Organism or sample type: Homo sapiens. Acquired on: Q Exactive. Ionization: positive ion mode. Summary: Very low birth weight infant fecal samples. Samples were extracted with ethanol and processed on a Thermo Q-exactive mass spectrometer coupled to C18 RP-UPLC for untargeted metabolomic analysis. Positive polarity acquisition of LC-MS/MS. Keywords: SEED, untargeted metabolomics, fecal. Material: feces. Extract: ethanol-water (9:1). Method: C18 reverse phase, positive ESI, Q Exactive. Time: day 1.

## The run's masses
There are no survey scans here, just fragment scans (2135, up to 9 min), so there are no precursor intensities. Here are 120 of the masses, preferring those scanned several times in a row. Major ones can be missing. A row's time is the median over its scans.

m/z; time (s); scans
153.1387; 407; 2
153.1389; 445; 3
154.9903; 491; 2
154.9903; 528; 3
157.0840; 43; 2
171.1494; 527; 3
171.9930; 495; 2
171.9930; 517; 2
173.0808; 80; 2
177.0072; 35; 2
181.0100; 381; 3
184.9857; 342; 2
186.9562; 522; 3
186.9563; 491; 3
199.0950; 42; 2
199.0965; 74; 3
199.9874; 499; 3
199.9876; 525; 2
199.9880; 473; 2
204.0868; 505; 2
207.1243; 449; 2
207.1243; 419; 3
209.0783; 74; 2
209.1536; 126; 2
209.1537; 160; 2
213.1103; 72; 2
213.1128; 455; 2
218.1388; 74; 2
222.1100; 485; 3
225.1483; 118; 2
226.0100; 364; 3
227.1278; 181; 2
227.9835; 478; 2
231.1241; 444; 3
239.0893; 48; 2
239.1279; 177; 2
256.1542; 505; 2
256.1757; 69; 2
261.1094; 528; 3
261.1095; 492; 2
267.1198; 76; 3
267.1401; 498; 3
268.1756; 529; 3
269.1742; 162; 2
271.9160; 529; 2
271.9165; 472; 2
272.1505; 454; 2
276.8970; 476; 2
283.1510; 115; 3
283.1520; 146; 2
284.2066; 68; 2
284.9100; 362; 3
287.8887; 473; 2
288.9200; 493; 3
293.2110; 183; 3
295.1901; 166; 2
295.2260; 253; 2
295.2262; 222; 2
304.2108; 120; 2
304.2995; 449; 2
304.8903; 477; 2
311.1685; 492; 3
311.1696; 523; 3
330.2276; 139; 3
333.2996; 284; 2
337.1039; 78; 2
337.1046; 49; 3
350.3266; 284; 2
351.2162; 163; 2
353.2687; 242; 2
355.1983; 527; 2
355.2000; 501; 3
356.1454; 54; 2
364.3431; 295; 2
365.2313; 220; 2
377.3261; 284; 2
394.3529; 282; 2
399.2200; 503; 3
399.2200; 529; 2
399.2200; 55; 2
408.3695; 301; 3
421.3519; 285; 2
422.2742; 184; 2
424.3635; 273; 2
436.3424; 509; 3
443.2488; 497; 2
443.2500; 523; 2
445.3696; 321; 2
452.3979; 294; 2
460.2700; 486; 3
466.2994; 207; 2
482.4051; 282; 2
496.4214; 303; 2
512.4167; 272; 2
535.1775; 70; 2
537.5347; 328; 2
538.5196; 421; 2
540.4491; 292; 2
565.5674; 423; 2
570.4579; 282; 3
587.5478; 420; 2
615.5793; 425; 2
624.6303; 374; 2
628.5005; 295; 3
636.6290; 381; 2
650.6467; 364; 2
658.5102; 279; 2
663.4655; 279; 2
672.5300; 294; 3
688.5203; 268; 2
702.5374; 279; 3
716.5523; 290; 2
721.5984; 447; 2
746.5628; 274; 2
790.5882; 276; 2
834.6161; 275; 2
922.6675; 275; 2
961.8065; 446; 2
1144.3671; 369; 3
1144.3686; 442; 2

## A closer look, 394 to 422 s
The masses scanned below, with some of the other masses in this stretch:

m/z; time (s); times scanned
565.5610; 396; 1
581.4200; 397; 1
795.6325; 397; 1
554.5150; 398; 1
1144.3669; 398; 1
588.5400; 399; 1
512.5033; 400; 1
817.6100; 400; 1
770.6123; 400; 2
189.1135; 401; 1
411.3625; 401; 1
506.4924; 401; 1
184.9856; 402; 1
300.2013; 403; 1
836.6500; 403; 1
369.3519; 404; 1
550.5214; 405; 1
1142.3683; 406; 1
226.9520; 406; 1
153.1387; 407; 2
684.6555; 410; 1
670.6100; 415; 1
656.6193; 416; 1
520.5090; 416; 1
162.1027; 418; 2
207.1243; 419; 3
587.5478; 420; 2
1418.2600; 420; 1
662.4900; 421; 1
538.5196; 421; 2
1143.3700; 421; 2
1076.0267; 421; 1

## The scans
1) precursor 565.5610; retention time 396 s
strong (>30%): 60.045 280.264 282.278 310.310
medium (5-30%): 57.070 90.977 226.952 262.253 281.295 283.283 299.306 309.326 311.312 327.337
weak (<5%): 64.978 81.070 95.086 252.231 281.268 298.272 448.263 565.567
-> Low-mass fragments fit 60.045 C2H6NO+, 57.070 C4H9+.

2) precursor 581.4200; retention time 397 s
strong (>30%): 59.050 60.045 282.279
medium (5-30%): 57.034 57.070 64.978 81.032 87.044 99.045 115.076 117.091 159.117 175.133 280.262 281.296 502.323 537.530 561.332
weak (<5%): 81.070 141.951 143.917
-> Low-mass fragments fit 159.117 C12H15+, 99.045 C5H7O2+, 87.044 C4H7O2+, 60.045 C2H6NO+, 59.050 C3H7O+, 57.070 C4H9+, 57.034 C3H5O+.

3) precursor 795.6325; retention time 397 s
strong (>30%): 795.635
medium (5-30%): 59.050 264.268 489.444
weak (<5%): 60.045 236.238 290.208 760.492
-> Low-mass fragments fit 60.045 C2H6NO+, 59.050 C3H7O+.

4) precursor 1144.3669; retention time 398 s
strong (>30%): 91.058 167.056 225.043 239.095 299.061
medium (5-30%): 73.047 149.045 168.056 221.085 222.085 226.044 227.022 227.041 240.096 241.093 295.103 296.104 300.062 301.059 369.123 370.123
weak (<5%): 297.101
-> Likely siloxane background ion. (p = 0.95)

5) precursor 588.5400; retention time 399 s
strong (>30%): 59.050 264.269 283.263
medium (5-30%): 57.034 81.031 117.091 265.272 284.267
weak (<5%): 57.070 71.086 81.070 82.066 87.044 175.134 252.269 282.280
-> Low-mass fragments fit 59.050 C3H7O+, 57.034 C3H5O+.

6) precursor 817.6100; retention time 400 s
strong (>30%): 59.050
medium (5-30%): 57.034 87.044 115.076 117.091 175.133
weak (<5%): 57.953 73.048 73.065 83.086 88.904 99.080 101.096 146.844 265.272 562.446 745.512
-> Low-mass fragments fit 87.044 C4H7O2+, 59.050 C3H7O+, 57.034 C3H5O+.

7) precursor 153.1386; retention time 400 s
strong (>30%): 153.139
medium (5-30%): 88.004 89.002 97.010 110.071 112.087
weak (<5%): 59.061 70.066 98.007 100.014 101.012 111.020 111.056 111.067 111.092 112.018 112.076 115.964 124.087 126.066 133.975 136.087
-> Best ion formula, uncertain: C9H17N2+. This scan alone may not settle the call.

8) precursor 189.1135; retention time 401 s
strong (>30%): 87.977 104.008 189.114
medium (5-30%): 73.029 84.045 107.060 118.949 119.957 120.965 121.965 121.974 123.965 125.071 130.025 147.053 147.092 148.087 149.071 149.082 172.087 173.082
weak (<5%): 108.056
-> Best ion formula, uncertain: C10H13N4+. Much of the strong signal is not assigned to this ion.

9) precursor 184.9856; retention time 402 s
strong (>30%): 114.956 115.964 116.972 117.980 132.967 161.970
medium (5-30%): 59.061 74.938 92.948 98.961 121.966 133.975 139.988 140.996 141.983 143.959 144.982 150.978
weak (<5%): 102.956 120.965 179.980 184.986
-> Likely inorganic or metal-containing ion. (p = 0.80)

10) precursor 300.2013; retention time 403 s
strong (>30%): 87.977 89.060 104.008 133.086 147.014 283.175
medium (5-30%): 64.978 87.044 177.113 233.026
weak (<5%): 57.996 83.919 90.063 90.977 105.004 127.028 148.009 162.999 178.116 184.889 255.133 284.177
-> [M+NH4]+ of C12H26O7; best candidate, uncertain: Hexaethylene glycol, OCCOCCOCCOCCOCCOCCO. (p = 0.70). Likely class: Organooxygen compounds.
Fragment ions: m/z 87.044 C4H7O2+; m/z 89.060 C4H9O2+; m/z 133.086 C6H13O3+; m/z 283.175 C12H27O7+ loss of NH3
Ranked candidates for C12H26O7 [M+NH4]+: Hexaethylene glycol, OCCOCCOCCOCCOCCOCCO, p=70%; other, p=30%

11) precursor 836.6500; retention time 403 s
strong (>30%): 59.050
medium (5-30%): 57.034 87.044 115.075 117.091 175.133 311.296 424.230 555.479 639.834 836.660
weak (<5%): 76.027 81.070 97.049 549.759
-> Low-mass fragments fit 87.044 C4H7O2+, 59.050 C3H7O+, 57.034 C3H5O+.

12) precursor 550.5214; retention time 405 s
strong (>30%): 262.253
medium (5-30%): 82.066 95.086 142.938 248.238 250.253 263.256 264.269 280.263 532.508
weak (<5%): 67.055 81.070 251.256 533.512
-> Tentatively the lipid Cer 35:2;O2 (C35H67NO3, [M+H]+). (p = 0.62).
Fragment ions: m/z 82.066 C5H8N+; m/z 95.086 C7H11+; m/z 248.238 C17H30N+; m/z 250.253 C17H32N+; m/z 262.253 C18H32N+; m/z 264.269 C18H34N+; m/z 280.263 C18H34NO+; m/z 532.508 C35H66NO2+ loss of H2O

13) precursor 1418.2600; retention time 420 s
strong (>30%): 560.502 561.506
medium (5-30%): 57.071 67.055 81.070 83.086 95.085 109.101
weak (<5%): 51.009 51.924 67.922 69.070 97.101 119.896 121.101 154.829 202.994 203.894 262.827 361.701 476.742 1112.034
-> Low-mass fragments fit 109.101 C8H13+, 95.085 C7H11+, 83.086 C6H11+, 81.070 C6H9+, 67.055 C5H7+, 57.071 C4H9+.

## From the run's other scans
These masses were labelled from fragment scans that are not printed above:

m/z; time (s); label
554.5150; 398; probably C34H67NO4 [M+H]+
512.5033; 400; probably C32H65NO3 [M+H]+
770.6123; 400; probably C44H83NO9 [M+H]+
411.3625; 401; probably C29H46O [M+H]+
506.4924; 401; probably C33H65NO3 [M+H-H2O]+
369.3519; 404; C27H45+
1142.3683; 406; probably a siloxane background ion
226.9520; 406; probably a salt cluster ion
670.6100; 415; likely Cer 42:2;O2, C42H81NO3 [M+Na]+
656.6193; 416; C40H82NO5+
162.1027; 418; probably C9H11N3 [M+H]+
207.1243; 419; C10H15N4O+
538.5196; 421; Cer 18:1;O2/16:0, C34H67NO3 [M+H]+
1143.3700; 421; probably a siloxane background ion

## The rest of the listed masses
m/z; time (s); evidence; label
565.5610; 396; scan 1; unlabelled
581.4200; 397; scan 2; unlabelled
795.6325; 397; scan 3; unlabelled
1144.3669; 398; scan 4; probably a siloxane background ion
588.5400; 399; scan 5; unlabelled
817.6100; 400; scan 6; unlabelled
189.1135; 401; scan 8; tentatively C10H13N4+ (the spectrum may be mixed)
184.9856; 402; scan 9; probably an inorganic or metal-containing ion
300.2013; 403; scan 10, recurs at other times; tentatively Hexaethylene glycol, C12H26O7 [M+NH4]+, usually a lab contaminant (perhaps background, or a peak's tail)
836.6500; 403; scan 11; unlabelled
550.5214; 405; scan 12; tentatively Cer 35:2;O2, C35H67NO3 [M+H]+
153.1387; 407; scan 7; tentatively C9H17N2+
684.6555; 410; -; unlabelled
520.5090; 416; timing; probably [M+H-H2O]+ of the molecule that gives 538.5196 (Cer 18:1;O2/16:0)
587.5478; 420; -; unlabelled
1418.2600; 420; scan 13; unlabelled
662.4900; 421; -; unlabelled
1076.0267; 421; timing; probably [2M+H]+ of the molecule that gives 538.5196 (Cer 18:1;O2/16:0)

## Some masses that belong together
- At 421 s, 3 masses probably come from one molecule, Cer 18:1;O2/16:0 (C34H67NO3): 538.5196 [M+H]+, 520.5090 [M+H-H2O]+ and 1076.0267 [2M+H]+.